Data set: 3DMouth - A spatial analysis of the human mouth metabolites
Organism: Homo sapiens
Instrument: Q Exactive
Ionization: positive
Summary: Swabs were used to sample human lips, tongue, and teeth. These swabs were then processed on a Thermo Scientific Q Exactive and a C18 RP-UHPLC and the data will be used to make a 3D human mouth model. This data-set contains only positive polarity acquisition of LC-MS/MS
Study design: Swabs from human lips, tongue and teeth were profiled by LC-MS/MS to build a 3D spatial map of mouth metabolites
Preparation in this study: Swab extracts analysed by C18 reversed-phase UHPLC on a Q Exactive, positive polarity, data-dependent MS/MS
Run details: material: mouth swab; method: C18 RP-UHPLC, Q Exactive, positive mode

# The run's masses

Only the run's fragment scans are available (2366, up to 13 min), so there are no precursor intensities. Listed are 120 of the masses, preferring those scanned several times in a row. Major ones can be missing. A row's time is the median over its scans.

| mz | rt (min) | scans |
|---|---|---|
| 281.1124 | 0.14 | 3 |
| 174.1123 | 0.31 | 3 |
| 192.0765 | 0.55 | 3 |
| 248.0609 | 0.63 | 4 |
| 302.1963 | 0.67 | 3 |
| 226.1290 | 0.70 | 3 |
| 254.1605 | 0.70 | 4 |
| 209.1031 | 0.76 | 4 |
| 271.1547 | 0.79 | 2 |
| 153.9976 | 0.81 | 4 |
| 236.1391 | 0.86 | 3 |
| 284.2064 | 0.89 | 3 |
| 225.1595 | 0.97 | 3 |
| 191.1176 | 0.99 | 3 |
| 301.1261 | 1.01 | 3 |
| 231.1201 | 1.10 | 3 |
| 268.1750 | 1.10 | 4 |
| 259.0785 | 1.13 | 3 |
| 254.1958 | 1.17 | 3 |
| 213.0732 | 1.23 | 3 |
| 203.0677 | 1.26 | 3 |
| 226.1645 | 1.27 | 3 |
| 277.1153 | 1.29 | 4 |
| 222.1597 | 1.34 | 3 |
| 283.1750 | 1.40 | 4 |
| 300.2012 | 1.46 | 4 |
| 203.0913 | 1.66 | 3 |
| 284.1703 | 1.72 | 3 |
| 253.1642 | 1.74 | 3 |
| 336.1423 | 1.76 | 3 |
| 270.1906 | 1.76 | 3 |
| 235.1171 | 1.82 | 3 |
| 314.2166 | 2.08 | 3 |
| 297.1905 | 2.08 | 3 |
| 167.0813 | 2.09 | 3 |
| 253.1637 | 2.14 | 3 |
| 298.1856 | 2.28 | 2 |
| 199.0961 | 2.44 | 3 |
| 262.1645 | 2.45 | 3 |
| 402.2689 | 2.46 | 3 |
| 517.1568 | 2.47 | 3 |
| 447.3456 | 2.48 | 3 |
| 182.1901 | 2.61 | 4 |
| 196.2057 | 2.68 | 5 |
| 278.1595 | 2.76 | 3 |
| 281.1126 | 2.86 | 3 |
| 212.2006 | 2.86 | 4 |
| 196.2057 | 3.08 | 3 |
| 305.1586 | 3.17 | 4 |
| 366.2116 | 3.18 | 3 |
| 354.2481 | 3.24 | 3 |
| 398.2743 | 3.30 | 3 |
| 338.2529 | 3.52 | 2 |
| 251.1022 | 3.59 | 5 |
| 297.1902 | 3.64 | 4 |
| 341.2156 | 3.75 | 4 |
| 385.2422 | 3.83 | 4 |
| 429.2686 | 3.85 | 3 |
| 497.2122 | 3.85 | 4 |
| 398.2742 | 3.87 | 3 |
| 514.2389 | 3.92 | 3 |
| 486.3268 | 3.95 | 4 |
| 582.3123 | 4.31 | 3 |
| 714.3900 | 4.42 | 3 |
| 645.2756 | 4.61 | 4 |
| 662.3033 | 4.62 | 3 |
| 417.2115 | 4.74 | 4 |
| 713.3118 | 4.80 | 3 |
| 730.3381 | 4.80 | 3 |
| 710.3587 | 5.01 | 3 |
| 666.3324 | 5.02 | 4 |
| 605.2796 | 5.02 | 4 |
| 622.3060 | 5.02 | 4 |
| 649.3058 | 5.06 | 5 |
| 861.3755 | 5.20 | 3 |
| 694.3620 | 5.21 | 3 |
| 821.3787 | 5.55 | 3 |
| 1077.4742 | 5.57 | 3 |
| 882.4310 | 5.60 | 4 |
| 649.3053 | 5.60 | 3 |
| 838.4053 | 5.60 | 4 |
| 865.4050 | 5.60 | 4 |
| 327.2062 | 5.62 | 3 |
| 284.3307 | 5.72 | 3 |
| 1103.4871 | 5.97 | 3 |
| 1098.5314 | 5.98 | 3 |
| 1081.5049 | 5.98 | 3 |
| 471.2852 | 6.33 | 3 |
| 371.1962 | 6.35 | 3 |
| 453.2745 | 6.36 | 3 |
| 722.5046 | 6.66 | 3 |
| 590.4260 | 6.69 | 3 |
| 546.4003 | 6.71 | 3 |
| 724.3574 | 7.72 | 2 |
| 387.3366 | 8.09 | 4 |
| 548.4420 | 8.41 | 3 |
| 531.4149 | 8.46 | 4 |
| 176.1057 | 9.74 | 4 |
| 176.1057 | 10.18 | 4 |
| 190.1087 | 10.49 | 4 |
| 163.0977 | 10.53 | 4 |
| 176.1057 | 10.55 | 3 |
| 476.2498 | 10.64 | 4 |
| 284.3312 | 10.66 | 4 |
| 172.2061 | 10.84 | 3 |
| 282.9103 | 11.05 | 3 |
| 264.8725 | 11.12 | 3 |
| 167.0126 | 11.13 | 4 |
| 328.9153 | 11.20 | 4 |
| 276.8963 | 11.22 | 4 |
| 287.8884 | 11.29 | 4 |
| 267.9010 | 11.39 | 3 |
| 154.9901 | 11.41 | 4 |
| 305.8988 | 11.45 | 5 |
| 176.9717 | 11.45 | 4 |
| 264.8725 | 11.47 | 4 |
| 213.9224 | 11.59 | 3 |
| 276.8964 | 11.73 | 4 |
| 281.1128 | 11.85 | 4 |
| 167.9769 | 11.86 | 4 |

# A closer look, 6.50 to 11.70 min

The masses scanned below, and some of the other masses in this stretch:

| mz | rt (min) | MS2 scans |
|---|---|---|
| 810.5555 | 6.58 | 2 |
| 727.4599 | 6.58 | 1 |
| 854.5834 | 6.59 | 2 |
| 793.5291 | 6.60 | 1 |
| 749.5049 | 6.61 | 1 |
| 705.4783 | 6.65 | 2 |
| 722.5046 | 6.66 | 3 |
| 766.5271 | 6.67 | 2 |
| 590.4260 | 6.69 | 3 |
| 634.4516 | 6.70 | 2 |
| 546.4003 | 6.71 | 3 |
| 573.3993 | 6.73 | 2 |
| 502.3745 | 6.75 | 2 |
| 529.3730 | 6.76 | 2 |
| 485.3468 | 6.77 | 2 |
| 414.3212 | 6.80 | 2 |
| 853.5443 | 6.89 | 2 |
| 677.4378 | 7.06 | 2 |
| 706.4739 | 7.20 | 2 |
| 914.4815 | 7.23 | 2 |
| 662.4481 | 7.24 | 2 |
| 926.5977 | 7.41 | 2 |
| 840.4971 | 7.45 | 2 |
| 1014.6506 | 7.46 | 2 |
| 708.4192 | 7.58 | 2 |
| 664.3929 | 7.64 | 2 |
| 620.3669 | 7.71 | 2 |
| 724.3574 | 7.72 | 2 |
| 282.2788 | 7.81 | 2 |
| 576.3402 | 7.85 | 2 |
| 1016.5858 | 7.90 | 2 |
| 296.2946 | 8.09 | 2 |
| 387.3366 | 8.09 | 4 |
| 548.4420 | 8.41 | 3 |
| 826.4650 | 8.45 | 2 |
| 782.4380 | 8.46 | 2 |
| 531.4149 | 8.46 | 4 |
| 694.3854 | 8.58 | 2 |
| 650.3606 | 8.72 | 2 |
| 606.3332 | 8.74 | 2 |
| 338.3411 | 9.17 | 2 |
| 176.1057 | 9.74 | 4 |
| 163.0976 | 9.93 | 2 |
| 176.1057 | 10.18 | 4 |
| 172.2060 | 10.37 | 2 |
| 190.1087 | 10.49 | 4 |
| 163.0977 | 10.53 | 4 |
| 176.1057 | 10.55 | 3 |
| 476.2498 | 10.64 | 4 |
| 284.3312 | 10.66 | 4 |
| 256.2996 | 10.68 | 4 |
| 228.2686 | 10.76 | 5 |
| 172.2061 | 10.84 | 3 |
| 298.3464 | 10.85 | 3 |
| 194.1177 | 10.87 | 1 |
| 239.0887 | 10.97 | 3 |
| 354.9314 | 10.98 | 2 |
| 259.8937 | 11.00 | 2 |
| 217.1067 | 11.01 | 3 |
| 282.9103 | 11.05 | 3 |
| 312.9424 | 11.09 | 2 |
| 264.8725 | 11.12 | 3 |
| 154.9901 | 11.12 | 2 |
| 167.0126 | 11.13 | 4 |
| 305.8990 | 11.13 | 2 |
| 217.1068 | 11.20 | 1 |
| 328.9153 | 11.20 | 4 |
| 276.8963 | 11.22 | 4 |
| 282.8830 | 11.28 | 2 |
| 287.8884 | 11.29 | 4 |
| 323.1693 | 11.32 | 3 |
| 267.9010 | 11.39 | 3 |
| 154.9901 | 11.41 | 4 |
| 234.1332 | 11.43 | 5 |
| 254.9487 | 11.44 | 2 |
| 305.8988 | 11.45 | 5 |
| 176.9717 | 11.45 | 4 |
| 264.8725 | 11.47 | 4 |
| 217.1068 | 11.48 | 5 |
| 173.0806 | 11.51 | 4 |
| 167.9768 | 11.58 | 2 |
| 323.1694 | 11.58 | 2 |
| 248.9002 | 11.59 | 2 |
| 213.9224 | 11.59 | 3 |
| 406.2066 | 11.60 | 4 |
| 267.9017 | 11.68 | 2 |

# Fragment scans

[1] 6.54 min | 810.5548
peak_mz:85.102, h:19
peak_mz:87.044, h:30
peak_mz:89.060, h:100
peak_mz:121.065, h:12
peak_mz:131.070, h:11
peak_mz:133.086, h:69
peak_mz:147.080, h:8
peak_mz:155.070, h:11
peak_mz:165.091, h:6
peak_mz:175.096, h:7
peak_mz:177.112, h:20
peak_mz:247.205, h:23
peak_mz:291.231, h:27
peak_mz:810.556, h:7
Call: Tentatively CCCCCCCCCc1ccc(OCCOCCOCCOCCOCCOCCOCCOCCOCCOCCOCCOCCOCCO)cc1 or a related isomer (C41H76O14, [M+NH4]+). Confidence 0.52. Likely class: Phenol ethers.
Fragment ions:
85.102 = C6H13+
87.044 = C4H7O2+
89.060 = C4H9O2+
121.065 = C8H9O+
131.070 = C6H11O3+
147.080 = C10H11O+
165.091 = C10H13O2+
175.096 = C8H15O4+
177.112 = C8H17O4+
247.205 = C17H27O+
291.231 = C19H31O2+
810.556 = precursor
Ranked candidates for C41H76O14 [M+NH4]+:
CCCCCCCCCc1ccc(OCCOCCOCCOCCOCCOCCOCCOCCOCCOCCOCCOCCOCCO)cc1, p=23%
CCCCCCC(C)(C)c1ccc(OCCOCCOCCOCCOCCOCCOCCOCCOCCOCCOCCOCCOCCO)cc1, p=5%
CCC(C)CCC(CC)c1ccc(OCCOCCOCCOCCOCCOCCOCCOCCOCCOCCOCCOCCOCCO)cc1, p=5%
CCCCCC(C)(CC)c1ccc(OCCOCCOCCOCCOCCOCCOCCOCCOCCOCCOCCOCCOCCO)cc1, p=3%
not listed, p=64%

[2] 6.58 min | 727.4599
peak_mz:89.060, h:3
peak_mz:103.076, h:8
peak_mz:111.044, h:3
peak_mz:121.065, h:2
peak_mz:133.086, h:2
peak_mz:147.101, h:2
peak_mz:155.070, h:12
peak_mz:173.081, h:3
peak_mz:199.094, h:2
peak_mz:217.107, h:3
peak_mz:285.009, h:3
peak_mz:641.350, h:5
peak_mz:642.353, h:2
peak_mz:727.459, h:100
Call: Ion C37H68NaO12+, likely [M+Na]+ of C37H68O12; structure open. Confidence 0.81.
Fragment ions:
89.060 = C4H9O2+
103.076 = C5H11O2+
111.044 = C6H7O2+
121.065 = C8H9O+
147.101 = C7H15O3+
199.094 = C8H16NaO4+
641.350 = C31H54NaO12+ (loss of C6H14)
727.459 = precursor

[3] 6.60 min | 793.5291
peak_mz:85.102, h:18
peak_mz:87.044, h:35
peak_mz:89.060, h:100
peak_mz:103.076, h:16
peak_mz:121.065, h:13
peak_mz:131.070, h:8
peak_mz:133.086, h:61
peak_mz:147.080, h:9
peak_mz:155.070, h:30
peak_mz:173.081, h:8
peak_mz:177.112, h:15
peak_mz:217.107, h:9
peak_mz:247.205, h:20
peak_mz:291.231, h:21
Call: Comes out with scan 1, and the two masses fit one molecule, C41H76O14, as [M+NH4]+ there and [M+H]+ here. Tentatively CCCCCCCCCc1ccc(OCCOCCOCCOCCOCCOCCOCCOCCOCCOCCOCCOCCOCCO)cc1 or a related isomer (C41H76O14, [M+H]+). Confidence 0.52. Likely class: Phenol ethers.
Fragment ions:
85.102 = C6H13+
87.044 = C4H7O2+
89.060 = C4H9O2+
103.076 = C5H11O2+
121.065 = C8H9O+
131.070 = C6H11O3+
147.080 = C10H11O+
173.081 = C8H13O4+
177.112 = C8H17O4+
217.107 = C10H17O5+
247.205 = C17H27O+
291.231 = C19H31O2+
Ranked candidates for C41H76O14 [M+H]+:
CCCCCCCCCc1ccc(OCCOCCOCCOCCOCCOCCOCCOCCOCCOCCOCCOCCOCCO)cc1, p=31%
CCC(C)CCC(CC)c1ccc(OCCOCCOCCOCCOCCOCCOCCOCCOCCOCCOCCOCCOCCO)cc1, p=5%
CCCCCCC(C)(C)c1ccc(OCCOCCOCCOCCOCCOCCOCCOCCOCCOCCOCCOCCOCCO)cc1, p=3%
not listed, p=61%

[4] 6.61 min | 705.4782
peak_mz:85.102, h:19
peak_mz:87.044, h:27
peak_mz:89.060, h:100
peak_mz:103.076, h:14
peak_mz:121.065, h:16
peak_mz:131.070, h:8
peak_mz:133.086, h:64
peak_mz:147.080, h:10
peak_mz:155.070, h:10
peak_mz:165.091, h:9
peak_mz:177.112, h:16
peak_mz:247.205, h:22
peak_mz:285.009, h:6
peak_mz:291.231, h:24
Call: Comes out with scan 2, and the two masses fit one molecule, C37H68O12, as [M+Na]+ there and [M+H]+ here. Tentatively CCCCCCCCCc1ccc(OCCOCCOCCOCCOCCOCCOCCOCCOCCOCCOCCO)cc1 or a related isomer (C37H68O12, [M+H]+). Confidence 0.52. Likely class: Phenol ethers.
Fragment ions:
85.102 = C6H13+
87.044 = C4H7O2+
89.060 = C4H9O2+
103.076 = C5H11O2+
121.065 = C8H9O+
131.070 = C6H11O3+
147.080 = C10H11O+
165.091 = C10H13O2+
177.112 = C8H17O4+
247.205 = C17H27O+
285.009 = C7H9O12+
291.231 = C19H31O2+
Ranked candidates for C37H68O12 [M+H]+:
CCCCCCCCCc1ccc(OCCOCCOCCOCCOCCOCCOCCOCCOCCOCCOCCO)cc1, p=38%
CCCCCCC(C)(C)c1ccc(OCCOCCOCCOCCOCCOCCOCCOCCOCCOCCOCCO)cc1, p=4%
CCC(C)CCC(CC)c1ccc(OCCOCCOCCOCCOCCOCCOCCOCCOCCOCCOCCO)cc1, p=3%
not listed, p=55%

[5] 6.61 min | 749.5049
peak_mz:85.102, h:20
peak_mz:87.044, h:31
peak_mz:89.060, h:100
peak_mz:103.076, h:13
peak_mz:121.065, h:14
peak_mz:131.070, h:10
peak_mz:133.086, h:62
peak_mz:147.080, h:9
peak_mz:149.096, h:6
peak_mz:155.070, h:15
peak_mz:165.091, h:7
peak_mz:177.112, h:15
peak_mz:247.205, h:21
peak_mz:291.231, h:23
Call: Tentatively CCCCCCCCCc1ccc(OCCOCCOCCOCCOCCOCCOCCOCCOCCOCCOCCOCCO)cc1 or a related isomer (C39H72O13, [M+H]+). Confidence 0.52. Likely class: Phenol ethers.
Fragment ions:
85.102 = C6H13+
87.044 = C4H7O2+
89.060 = C4H9O2+
103.076 = C5H11O2+
121.065 = C8H9O+
131.070 = C6H11O3+
147.080 = C10H11O+
149.096 = C10H13O+
165.091 = C10H13O2+
177.112 = C8H17O4+
247.205 = C17H27O+
291.231 = C19H31O2+
Ranked candidates for C39H72O13 [M+H]+:
CCCCCCCCCc1ccc(OCCOCCOCCOCCOCCOCCOCCOCCOCCOCCOCCOCCO)cc1, p=38%
not listed, p=62%

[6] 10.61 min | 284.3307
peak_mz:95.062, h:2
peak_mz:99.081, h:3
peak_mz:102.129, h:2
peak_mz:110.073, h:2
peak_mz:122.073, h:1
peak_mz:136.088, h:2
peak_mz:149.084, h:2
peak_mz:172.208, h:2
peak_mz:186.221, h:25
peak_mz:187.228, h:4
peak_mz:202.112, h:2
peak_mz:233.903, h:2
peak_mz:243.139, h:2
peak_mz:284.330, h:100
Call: Ion formula probably C19H42N+. Confidence 0.82. Likely class: Organonitrogen compounds.
Fragment ions:
102.129 = C6H16N+
172.208 = C11H26N+
186.221 = C12H28N+ (loss of C7H14)
284.330 = precursor

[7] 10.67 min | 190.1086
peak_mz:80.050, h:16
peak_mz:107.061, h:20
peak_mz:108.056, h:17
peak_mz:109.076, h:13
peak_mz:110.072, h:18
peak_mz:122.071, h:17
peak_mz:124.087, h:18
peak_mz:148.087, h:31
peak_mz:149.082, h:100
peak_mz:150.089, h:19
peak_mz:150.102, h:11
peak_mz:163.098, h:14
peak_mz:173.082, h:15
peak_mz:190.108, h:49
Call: The ion is C9H12N5+. Confidence 0.97.
Fragment ions:
80.050 = C5H6N+
107.061 = C6H7N2+ (loss of C3H5N3)
108.056 = C5H6N3+ (loss of C4H6N2)
109.076 = C6H9N2+ (loss of C3H3N3)
110.072 = C5H8N3+ (loss of C4H4N2)
122.071 = C6H8N3+ (loss of C3H4N2)
124.087 = C6H10N3+ (loss of C3H2N2)
148.087 = C8H10N3+ (loss of CH2N2)
149.082 = C7H9N4+ (loss of C2H3N)
150.102 = C8H12N3+ (loss of CN2)
163.098 = C8H11N4+ (loss of HCN)
173.082 = C9H9N4+ (loss of NH3)
190.108 = precursor

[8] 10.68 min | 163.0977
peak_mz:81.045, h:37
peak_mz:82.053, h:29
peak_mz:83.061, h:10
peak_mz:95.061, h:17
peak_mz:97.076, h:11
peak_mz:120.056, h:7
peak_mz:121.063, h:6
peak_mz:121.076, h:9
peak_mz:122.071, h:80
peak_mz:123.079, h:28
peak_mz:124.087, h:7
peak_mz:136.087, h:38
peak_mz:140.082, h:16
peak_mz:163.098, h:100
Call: The ion is C8H11N4+. Confidence 1.00.
Fragment ions:
81.045 = C4H5N2+ (loss of C4H6N2)
83.061 = C4H7N2+ (loss of C4H4N2)
95.061 = C5H7N2+ (loss of C3H4N2)
97.076 = C5H9N2+ (loss of C3H2N2)
120.056 = C6H6N3+ (loss of C2H5N)
121.076 = C7H9N2+ (loss of CH2N2)
122.071 = C6H8N3+ (loss of C2H3N)
124.087 = C6H10N3+ (loss of C2HN)
136.087 = C7H10N3+ (loss of HCN)
163.098 = precursor

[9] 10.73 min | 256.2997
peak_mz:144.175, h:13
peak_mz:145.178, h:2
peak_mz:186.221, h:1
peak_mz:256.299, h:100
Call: The ion is C17H38N+. Confidence 1.00. Likely class: Organonitrogen compounds.
Fragment ions:
144.175 = C9H22N+
186.221 = C12H28N+ (loss of C5H10)
256.299 = precursor

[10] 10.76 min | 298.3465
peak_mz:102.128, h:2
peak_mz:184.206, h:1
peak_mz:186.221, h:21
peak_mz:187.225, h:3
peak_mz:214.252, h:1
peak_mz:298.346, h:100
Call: The ion is C20H44N+. Confidence 0.97. Likely class: Organonitrogen compounds.
Fragment ions:
102.128 = C6H16N+
186.221 = C12H28N+
298.346 = precursor

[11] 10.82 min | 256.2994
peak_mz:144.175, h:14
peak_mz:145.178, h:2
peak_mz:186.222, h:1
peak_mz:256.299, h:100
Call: The ion is C17H38N+. Confidence 1.00. Likely class: Organonitrogen compounds.
Fragment ions:
144.175 = C9H22N+
186.222 = C12H28N+ (loss of C5H10)
256.299 = precursor

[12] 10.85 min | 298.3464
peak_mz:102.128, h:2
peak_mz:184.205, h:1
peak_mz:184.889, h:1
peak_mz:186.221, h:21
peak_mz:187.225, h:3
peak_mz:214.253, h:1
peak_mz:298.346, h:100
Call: The ion is C20H44N+. Confidence 0.97. Likely class: Organonitrogen compounds.
Fragment ions:
102.128 = C6H16N+
186.221 = C12H28N+
298.346 = precursor

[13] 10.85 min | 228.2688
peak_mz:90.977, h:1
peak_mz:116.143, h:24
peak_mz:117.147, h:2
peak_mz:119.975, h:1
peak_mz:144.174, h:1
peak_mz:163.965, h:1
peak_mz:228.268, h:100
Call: The ion is C15H34N+. Confidence 1.00. Likely class: Organonitrogen compounds.
Fragment ions:
116.143 = C7H18N+
228.268 = precursor

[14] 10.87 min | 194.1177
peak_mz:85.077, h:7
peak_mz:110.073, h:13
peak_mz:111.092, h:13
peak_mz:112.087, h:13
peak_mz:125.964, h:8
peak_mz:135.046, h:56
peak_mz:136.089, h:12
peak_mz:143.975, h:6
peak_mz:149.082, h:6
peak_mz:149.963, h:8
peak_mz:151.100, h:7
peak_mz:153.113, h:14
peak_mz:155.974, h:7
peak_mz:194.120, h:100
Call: The ion is C11H16NO2+. Confidence 0.99.
Fragment ions:
135.046 = C8H7O2+ (loss of C3H9N)

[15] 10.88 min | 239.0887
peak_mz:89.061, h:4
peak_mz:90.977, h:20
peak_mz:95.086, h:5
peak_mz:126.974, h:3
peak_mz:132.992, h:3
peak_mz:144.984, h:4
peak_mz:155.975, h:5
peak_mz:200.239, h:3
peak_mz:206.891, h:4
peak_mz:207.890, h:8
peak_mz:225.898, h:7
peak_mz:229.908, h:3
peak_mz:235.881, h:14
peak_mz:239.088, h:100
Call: Reads as inorganic or metal-containing ion. A better scan would help confirm this. Confidence 0.78.

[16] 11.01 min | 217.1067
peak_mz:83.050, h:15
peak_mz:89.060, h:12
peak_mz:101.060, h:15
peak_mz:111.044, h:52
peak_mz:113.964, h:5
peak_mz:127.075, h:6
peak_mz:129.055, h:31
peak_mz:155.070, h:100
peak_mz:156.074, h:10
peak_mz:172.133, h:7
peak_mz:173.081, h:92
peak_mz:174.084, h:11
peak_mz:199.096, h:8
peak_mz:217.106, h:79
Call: The ion is C10H17O5+. Confidence 0.99.
Fragment ions:
83.050 = C5H7O+
89.060 = C4H9O2+
101.060 = C5H9O2+
111.044 = C6H7O2+
127.075 = C7H11O2+ (loss of C3H6O3)
129.055 = C6H9O3+ (loss of C4H8O2)
173.081 = C8H13O4+ (loss of C2H4O)
199.096 = C10H15O4+ (loss of H2O)
217.106 = precursor

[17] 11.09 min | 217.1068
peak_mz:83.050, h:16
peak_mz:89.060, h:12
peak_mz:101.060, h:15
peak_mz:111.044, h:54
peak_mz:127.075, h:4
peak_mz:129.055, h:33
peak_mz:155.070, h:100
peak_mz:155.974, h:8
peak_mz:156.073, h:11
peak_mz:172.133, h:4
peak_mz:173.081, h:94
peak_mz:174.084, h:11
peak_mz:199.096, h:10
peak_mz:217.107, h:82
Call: The ion is C10H17O5+. Confidence 0.99.
Fragment ions:
83.050 = C5H7O+
89.060 = C4H9O2+
101.060 = C5H9O2+
111.044 = C6H7O2+
127.075 = C7H11O2+ (loss of C3H6O3)
129.055 = C6H9O3+ (loss of C4H8O2)
173.081 = C8H13O4+ (loss of C2H4O)
199.096 = C10H15O4+ (loss of H2O)
217.107 = precursor

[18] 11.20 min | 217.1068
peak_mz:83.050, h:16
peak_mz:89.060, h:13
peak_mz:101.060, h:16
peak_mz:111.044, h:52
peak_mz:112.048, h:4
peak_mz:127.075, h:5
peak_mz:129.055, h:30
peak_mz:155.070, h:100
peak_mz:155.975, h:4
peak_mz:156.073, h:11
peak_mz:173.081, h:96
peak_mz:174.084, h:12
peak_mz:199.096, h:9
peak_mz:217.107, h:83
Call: The ion is C10H17O5+. Confidence 0.99.
Fragment ions:
83.050 = C5H7O+
89.060 = C4H9O2+
101.060 = C5H9O2+
111.044 = C6H7O2+
127.075 = C7H11O2+ (loss of C3H6O3)
129.055 = C6H9O3+ (loss of C4H8O2)
173.081 = C8H13O4+ (loss of C2H4O)
199.096 = C10H15O4+ (loss of H2O)
217.107 = precursor

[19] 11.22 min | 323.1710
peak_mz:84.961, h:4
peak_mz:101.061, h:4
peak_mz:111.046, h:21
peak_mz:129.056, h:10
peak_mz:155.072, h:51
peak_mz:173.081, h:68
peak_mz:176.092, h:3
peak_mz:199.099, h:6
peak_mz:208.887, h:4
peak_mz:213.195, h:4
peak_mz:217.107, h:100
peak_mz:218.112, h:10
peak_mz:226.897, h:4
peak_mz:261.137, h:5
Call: The ion is C14H27O8+. Confidence 0.98. Likely class: Fatty Acyls.
Fragment ions:
111.046 = C6H7O2+
129.056 = C6H9O3+
173.081 = C8H13O4+
217.107 = C10H17O5+
261.137 = C12H21O6+ (loss of C2H6O2)

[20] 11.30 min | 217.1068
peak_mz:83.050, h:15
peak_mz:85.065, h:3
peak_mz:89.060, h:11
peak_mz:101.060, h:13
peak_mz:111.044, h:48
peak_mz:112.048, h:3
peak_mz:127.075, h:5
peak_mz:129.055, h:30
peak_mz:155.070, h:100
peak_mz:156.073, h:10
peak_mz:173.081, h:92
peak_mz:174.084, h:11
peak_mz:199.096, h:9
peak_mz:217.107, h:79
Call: The ion is C10H17O5+. Confidence 0.99.
Fragment ions:
83.050 = C5H7O+
89.060 = C4H9O2+
101.060 = C5H9O2+
111.044 = C6H7O2+
127.075 = C7H11O2+ (loss of C3H6O3)
129.055 = C6H9O3+ (loss of C4H8O2)
173.081 = C8H13O4+ (loss of C2H4O)
199.096 = C10H15O4+ (loss of H2O)
217.107 = precursor

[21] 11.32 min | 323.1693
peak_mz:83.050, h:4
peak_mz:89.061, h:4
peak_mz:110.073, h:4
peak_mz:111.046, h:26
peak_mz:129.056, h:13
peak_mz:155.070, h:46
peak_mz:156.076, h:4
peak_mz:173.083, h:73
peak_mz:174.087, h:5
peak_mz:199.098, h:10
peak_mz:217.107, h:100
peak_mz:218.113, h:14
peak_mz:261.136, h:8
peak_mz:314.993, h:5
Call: The ion is C14H27O8+. Confidence 0.98. Likely class: Fatty Acyls.
Fragment ions:
89.061 = C4H9O2+
111.046 = C6H7O2+
129.056 = C6H9O3+
173.083 = C8H13O4+
217.107 = C10H17O5+
261.136 = C12H21O6+ (loss of C2H6O2)

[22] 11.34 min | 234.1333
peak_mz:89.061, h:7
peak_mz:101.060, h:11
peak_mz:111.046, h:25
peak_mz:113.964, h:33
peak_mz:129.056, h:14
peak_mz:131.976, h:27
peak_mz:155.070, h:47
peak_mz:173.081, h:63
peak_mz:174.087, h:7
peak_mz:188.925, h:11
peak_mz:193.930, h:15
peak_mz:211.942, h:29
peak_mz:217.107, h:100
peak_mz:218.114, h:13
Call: The ion is C10H20NO5+. Confidence 1.00.
Fragment ions:
89.061 = C4H9O2+
101.060 = C5H9O2+
111.046 = C6H7O2+
129.056 = C6H9O3+
173.081 = C8H13O4+ (loss of C2H7NO)
217.107 = C10H17O5+ (loss of NH3)

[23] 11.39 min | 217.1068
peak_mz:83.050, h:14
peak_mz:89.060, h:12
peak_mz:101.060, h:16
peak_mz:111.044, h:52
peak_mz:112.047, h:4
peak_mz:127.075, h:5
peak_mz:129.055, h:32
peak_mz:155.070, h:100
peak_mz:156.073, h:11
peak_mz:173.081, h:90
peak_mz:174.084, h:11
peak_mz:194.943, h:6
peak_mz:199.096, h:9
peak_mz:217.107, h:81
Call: The ion is C10H17O5+. Confidence 0.99.
Fragment ions:
83.050 = C5H7O+
89.060 = C4H9O2+
101.060 = C5H9O2+
111.044 = C6H7O2+
127.075 = C7H11O2+ (loss of C3H6O3)
129.055 = C6H9O3+ (loss of C4H8O2)
173.081 = C8H13O4+ (loss of C2H4O)
199.096 = C10H15O4+ (loss of H2O)
217.107 = precursor

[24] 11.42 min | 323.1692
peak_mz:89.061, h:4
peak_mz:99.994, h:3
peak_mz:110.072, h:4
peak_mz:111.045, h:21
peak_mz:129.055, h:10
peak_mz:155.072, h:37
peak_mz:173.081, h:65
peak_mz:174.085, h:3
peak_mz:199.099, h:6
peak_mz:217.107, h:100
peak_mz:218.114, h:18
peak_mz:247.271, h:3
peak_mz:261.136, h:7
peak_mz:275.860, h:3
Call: The ion is C14H27O8+. Confidence 0.98. Likely class: Fatty Acyls.
Fragment ions:
89.061 = C4H9O2+
111.045 = C6H7O2+
129.055 = C6H9O3+
173.081 = C8H13O4+
217.107 = C10H17O5+
261.136 = C12H21O6+ (loss of C2H6O2)

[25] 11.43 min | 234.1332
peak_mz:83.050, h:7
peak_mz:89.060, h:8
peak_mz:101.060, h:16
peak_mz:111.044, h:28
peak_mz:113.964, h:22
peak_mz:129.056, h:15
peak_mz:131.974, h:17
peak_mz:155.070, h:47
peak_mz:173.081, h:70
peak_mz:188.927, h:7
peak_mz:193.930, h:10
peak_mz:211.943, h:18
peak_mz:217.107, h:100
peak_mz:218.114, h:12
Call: The ion is C10H20NO5+. Confidence 1.00.
Fragment ions:
83.050 = C5H7O+
89.060 = C4H9O2+
101.060 = C5H9O2+
111.044 = C6H7O2+
129.056 = C6H9O3+
173.081 = C8H13O4+ (loss of C2H7NO)
217.107 = C10H17O5+ (loss of NH3)

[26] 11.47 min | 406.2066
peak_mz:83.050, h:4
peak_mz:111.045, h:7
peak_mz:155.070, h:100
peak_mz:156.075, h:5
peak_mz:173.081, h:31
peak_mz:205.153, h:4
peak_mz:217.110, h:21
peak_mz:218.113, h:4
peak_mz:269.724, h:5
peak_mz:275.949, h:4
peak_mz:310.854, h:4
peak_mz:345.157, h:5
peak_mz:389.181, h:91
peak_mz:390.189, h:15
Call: The ion is C18H32NO9+. Confidence 0.99. Likely class: Carboxylic acids and derivatives.
Fragment ions:
83.050 = C5H7O+
111.045 = C6H7O2+
173.081 = C8H13O4+
345.157 = C16H25O8+ (loss of C2H7NO)
389.181 = C18H29O9+ (loss of NH3)

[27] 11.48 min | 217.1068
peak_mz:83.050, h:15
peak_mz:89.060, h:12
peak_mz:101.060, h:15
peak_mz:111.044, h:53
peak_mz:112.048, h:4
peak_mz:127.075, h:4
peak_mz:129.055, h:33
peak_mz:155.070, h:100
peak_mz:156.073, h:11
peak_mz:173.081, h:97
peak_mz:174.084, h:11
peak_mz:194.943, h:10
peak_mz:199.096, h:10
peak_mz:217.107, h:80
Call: The ion is C10H17O5+. Confidence 0.99.
Fragment ions:
83.050 = C5H7O+
89.060 = C4H9O2+
101.060 = C5H9O2+
111.044 = C6H7O2+
127.075 = C7H11O2+ (loss of C3H6O3)
129.055 = C6H9O3+ (loss of C4H8O2)
173.081 = C8H13O4+ (loss of C2H4O)
199.096 = C10H15O4+ (loss of H2O)
217.107 = precursor

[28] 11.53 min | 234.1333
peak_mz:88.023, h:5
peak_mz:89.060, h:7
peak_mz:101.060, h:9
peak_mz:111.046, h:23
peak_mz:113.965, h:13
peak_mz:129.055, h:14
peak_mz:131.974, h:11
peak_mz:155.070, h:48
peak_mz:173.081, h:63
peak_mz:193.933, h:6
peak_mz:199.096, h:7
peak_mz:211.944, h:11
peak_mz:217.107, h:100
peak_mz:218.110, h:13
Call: The ion is C10H20NO5+. Confidence 1.00.
Fragment ions:
89.060 = C4H9O2+
101.060 = C5H9O2+
111.046 = C6H7O2+
129.055 = C6H9O3+
173.081 = C8H13O4+ (loss of C2H7NO)
199.096 = C10H15O4+ (loss of H2O + NH3)
217.107 = C10H17O5+ (loss of NH3)

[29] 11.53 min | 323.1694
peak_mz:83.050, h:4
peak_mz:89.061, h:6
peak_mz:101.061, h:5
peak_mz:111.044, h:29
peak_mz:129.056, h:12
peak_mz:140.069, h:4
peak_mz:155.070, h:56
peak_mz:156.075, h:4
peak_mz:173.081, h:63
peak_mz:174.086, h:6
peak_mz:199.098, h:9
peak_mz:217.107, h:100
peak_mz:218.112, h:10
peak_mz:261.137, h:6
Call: The ion is C14H27O8+. Confidence 0.98.
Fragment ions:
89.061 = C4H9O2+
101.061 = C5H9O2+
111.044 = C6H7O2+
129.056 = C6H9O3+
173.081 = C8H13O4+
217.107 = C10H17O5+
261.137 = C12H21O6+ (loss of C2H6O2)

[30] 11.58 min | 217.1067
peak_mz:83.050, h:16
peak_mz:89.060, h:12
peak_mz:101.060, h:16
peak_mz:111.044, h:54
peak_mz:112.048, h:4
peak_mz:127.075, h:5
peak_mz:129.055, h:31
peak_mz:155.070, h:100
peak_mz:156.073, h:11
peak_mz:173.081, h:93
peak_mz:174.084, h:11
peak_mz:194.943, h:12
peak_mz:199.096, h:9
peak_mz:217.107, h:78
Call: The ion is C10H17O5+. Confidence 0.99.
Fragment ions:
83.050 = C5H7O+
89.060 = C4H9O2+
101.060 = C5H9O2+
111.044 = C6H7O2+
127.075 = C7H11O2+ (loss of C3H6O3)
129.055 = C6H9O3+ (loss of C4H8O2)
173.081 = C8H13O4+ (loss of C2H4O)
199.096 = C10H15O4+ (loss of H2O)
217.107 = precursor

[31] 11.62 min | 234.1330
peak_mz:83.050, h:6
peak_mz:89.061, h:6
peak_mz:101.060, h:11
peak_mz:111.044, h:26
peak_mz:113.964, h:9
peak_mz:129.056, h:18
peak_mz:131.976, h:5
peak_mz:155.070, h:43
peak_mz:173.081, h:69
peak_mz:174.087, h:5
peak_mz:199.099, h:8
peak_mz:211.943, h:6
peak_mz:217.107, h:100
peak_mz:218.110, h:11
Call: The ion is C10H20NO5+. Confidence 1.00.
Fragment ions:
83.050 = C5H7O+
89.061 = C4H9O2+
101.060 = C5H9O2+
111.044 = C6H7O2+
129.056 = C6H9O3+
173.081 = C8H13O4+ (loss of C2H7NO)
217.107 = C10H17O5+ (loss of NH3)

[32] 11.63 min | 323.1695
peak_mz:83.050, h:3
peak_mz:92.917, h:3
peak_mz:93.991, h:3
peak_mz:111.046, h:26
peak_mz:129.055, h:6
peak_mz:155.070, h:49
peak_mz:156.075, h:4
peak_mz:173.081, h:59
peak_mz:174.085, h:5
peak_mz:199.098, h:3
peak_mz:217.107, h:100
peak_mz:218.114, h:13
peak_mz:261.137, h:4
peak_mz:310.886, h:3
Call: The ion is C14H27O8+. Confidence 0.98. Likely class: Fatty Acyls.
Fragment ions:
111.046 = C6H7O2+
129.055 = C6H9O3+
173.081 = C8H13O4+
217.107 = C10H17O5+

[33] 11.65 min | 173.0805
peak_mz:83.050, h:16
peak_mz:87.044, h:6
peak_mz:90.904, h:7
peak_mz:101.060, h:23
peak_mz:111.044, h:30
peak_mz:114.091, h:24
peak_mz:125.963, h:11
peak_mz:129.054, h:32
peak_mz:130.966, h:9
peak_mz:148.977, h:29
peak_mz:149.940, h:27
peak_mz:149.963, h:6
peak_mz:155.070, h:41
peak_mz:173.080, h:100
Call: The ion is C8H13O4+. May be an in-source fragment. Confidence 0.99.
Fragment ions:
83.050 = C5H7O+ (loss of C3H6O3)
87.044 = C4H7O2+ (loss of C4H6O2)
101.060 = C5H9O2+ (loss of C3H4O2)
111.044 = C6H7O2+ (loss of C2H6O2)
129.054 = C6H9O3+ (loss of C2H4O)
173.080 = precursor

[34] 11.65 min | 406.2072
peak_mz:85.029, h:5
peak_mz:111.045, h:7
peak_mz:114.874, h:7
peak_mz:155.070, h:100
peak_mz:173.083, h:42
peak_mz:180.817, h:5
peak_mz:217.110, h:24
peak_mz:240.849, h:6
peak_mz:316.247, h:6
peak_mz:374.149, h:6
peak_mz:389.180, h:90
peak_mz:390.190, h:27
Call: The ion is C18H32NO9+. Confidence 0.99. Likely class: Carboxylic acids and derivatives.
Fragment ions:
85.029 = C4H5O2+
111.045 = C6H7O2+
389.180 = C18H29O9+ (loss of NH3)

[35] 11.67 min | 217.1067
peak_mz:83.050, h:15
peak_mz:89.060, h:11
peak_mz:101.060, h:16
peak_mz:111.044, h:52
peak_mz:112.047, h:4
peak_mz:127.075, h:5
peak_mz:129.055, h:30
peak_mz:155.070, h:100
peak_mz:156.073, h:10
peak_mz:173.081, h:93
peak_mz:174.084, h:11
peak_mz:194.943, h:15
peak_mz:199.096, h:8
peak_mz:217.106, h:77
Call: The ion is C10H17O5+. Confidence 0.99.
Fragment ions:
83.050 = C5H7O+
89.060 = C4H9O2+
101.060 = C5H9O2+
111.044 = C6H7O2+
127.075 = C7H11O2+ (loss of C3H6O3)
129.055 = C6H9O3+ (loss of C4H8O2)
173.081 = C8H13O4+ (loss of C2H4O)
199.096 = C10H15O4+ (loss of H2O)
217.106 = precursor

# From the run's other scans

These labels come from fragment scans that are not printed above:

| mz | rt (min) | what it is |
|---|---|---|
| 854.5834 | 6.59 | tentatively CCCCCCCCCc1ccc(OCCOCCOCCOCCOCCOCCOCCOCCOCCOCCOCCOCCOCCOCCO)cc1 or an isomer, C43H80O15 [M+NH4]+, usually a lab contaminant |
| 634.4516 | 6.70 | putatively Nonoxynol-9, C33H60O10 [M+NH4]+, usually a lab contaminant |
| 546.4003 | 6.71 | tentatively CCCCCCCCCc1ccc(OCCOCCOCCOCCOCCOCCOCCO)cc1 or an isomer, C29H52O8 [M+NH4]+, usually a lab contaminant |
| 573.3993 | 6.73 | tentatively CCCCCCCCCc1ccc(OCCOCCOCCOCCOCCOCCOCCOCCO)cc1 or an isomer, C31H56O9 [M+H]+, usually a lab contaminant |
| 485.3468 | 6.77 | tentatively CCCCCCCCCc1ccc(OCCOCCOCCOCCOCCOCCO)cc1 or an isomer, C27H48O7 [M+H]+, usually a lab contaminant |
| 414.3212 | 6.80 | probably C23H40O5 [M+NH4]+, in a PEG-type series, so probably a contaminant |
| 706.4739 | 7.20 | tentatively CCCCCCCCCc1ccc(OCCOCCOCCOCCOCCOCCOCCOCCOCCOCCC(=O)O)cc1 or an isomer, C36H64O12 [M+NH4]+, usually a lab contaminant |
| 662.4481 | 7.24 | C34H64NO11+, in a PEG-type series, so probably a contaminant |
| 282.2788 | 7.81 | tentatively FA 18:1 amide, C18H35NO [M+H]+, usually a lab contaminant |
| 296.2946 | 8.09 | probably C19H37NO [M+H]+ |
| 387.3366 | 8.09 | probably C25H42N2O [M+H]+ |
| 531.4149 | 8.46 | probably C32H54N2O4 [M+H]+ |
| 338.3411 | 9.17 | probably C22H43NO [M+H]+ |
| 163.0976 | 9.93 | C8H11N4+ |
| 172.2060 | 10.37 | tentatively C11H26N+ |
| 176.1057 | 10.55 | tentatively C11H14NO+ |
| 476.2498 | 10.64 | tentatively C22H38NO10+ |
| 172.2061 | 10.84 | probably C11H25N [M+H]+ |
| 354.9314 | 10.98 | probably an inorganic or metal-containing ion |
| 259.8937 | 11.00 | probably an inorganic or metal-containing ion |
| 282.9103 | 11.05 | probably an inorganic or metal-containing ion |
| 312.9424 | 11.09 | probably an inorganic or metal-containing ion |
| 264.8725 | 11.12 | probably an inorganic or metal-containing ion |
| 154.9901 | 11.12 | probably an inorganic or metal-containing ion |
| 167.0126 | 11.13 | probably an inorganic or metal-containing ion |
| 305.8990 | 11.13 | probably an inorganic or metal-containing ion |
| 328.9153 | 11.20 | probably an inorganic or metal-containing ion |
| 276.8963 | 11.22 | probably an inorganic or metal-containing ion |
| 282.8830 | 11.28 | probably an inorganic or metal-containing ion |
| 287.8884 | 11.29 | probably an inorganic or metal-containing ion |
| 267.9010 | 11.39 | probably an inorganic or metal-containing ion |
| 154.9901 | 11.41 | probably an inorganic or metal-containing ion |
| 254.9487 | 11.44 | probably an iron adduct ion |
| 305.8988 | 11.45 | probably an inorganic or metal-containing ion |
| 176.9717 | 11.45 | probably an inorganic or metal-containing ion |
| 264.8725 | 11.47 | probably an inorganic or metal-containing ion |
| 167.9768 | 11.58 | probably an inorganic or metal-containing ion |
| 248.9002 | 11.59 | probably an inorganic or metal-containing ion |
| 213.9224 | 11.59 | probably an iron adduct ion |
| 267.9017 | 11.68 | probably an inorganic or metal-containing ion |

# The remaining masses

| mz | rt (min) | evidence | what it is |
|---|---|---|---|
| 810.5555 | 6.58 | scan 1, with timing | probably [M+NH4]+ of the molecule that gives 793.5291 (C41H76O14), usually a lab contaminant |
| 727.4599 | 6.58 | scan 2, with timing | probably [M+Na]+ of the molecule that gives 705.4783 (C37H68O12), usually a lab contaminant |
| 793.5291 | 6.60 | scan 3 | tentatively CCCCCCCCCc1ccc(OCCOCCOCCOCCOCCOCCOCCOCCOCCOCCOCCOCCOCCO)cc1 or an isomer, C41H76O14 [M+H]+, usually a lab contaminant |
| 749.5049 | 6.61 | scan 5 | tentatively CCCCCCCCCc1ccc(OCCOCCOCCOCCOCCOCCOCCOCCOCCOCCOCCOCCO)cc1 or an isomer, C39H72O13 [M+H]+, usually a lab contaminant |
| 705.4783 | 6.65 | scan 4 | tentatively CCCCCCCCCc1ccc(OCCOCCOCCOCCOCCOCCOCCOCCOCCOCCOCCO)cc1 or an isomer, C37H68O12 [M+H]+, usually a lab contaminant |
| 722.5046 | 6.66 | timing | probably [M+NH4]+ of the molecule that gives 705.4783 (C37H68O12), usually a lab contaminant |
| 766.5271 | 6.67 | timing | probably [M+NH4]+ of the molecule that gives 749.5049 (C39H72O13), usually a lab contaminant |
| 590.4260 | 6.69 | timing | probably [M+NH4]+ of the molecule that gives 573.3993 (tentatively CCCCCCCCCc1ccc(OCCOCCOCCOCCOCCOCCOCCOCCO)cc1 or an isomer), usually a lab contaminant |
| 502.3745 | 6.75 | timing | probably [M+NH4]+ of the molecule that gives 485.3468 (tentatively CCCCCCCCCc1ccc(OCCOCCOCCOCCOCCOCCO)cc1 or an isomer), usually a lab contaminant |
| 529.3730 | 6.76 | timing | probably [M+H]+ of the molecule that gives 546.4003 (tentatively CCCCCCCCCc1ccc(OCCOCCOCCOCCOCCOCCOCCO)cc1 or an isomer), usually a lab contaminant |
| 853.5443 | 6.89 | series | probably an ethoxylated polymer, in a series with steps of C2H4O |
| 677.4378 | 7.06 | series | probably an ethoxylated polymer, in a series with steps of C2H4O |
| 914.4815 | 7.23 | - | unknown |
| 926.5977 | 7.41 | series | probably an ethoxylated polymer, in a series with steps of C2H4O |
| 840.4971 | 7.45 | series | probably an ethoxylated polymer, in a series with steps of C2H4O |
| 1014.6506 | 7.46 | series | probably an ethoxylated polymer, in a series with steps of C2H4O |
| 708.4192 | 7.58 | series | probably an ethoxylated polymer, in a series with steps of C2H4O |
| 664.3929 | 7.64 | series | probably an ethoxylated polymer, in a series with steps of C2H4O |
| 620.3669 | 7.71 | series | probably an ethoxylated polymer, in a series with steps of C2H4O |
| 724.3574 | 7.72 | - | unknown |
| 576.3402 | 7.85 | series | probably an ethoxylated polymer, in a series with steps of C2H4O |
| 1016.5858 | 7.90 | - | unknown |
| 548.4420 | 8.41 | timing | probably [M+NH4]+ of the molecule that gives 531.4149 (C32H54N2O4) |
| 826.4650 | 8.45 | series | probably an ethoxylated polymer, in a series with steps of C2H4O |
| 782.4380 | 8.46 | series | probably an ethoxylated polymer, in a series with steps of C2H4O |
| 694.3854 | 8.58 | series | probably an ethoxylated polymer, in a series with steps of C2H4O |
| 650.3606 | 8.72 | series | probably an ethoxylated polymer, in a series with steps of C2H4O |
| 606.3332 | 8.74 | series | probably an ethoxylated polymer, in a series with steps of C2H4O |
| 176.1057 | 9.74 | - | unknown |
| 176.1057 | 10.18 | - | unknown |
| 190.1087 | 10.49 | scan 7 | C9H12N5+ |
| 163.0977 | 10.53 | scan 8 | C8H11N4+ |
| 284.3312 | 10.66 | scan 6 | tentatively C19H42N+ |
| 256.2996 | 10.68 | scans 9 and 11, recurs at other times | C17H38N+ (perhaps background, or a peak's tail) |
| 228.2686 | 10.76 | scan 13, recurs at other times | C15H34N+ (perhaps background, or a peak's tail) |
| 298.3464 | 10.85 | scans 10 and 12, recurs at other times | C20H44N+ (perhaps background, or a peak's tail) |
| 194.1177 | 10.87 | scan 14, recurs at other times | C11H16NO2+ (perhaps background, or a peak's tail) |
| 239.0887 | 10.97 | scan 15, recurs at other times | probably an inorganic or metal-containing ion (perhaps background, or a peak's tail) |
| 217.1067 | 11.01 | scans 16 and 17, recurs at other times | C10H17O5+ (perhaps background, or a peak's tail) |
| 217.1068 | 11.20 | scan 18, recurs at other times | C10H17O5+ (perhaps background, or a peak's tail) |
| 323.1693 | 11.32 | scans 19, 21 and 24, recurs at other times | C14H27O8+ (perhaps background, or a peak's tail) |
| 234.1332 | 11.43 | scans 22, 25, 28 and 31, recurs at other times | C10H20NO5+ (perhaps background, or a peak's tail) |
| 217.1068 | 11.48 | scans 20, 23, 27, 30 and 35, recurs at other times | C10H17O5+ (perhaps background, or a peak's tail) |
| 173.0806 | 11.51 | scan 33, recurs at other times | C8H13O4+ (perhaps background, or a peak's tail) |
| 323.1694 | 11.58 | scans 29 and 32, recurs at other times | C14H27O8+ (perhaps background, or a peak's tail) |
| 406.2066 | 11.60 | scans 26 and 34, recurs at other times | C18H32NO9+ (perhaps background, or a peak's tail) |

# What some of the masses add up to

- At 6.60 min, 2 masses probably come from one molecule, tentatively CCCCCCCCCc1ccc(OCCOCCOCCOCCOCCOCCOCCOCCOCCOCCOCCOCCOCCO)cc1 or an isomer (C41H76O14), usually a lab contaminant: 793.5291 [M+H]+ and 810.5555 [M+NH4]+.
- At 6.61 min, 2 masses probably come from one molecule, tentatively CCCCCCCCCc1ccc(OCCOCCOCCOCCOCCOCCOCCOCCOCCOCCOCCOCCO)cc1 or an isomer (C39H72O13), usually a lab contaminant: 749.5049 [M+H]+ and 766.5271 [M+NH4]+.
- At 6.65 min, 3 masses probably come from one molecule, tentatively CCCCCCCCCc1ccc(OCCOCCOCCOCCOCCOCCOCCOCCOCCOCCOCCO)cc1 or an isomer (C37H68O12), usually a lab contaminant: 705.4783 [M+H]+, 727.4599 [M+Na]+ and 722.5046 [M+NH4]+.
- At 6.71 min, 2 masses probably come from one molecule, tentatively CCCCCCCCCc1ccc(OCCOCCOCCOCCOCCOCCOCCO)cc1 or an isomer (C29H52O8), usually a lab contaminant: 546.4003 [M+NH4]+ and 529.3730 [M+H]+.
- At 6.73 min, 2 masses probably come from one molecule, tentatively CCCCCCCCCc1ccc(OCCOCCOCCOCCOCCOCCOCCOCCO)cc1 or an isomer (C31H56O9), usually a lab contaminant: 573.3993 [M+H]+ and 590.4260 [M+NH4]+.
- At 6.77 min, 2 masses probably come from one molecule, tentatively CCCCCCCCCc1ccc(OCCOCCOCCOCCOCCOCCO)cc1 or an isomer (C27H48O7), usually a lab contaminant: 485.3468 [M+H]+ and 502.3745 [M+NH4]+.
- At 8.46 min, 2 masses probably come from one molecule, C32H54N2O4: 531.4149 [M+H]+ and 548.4420 [M+NH4]+.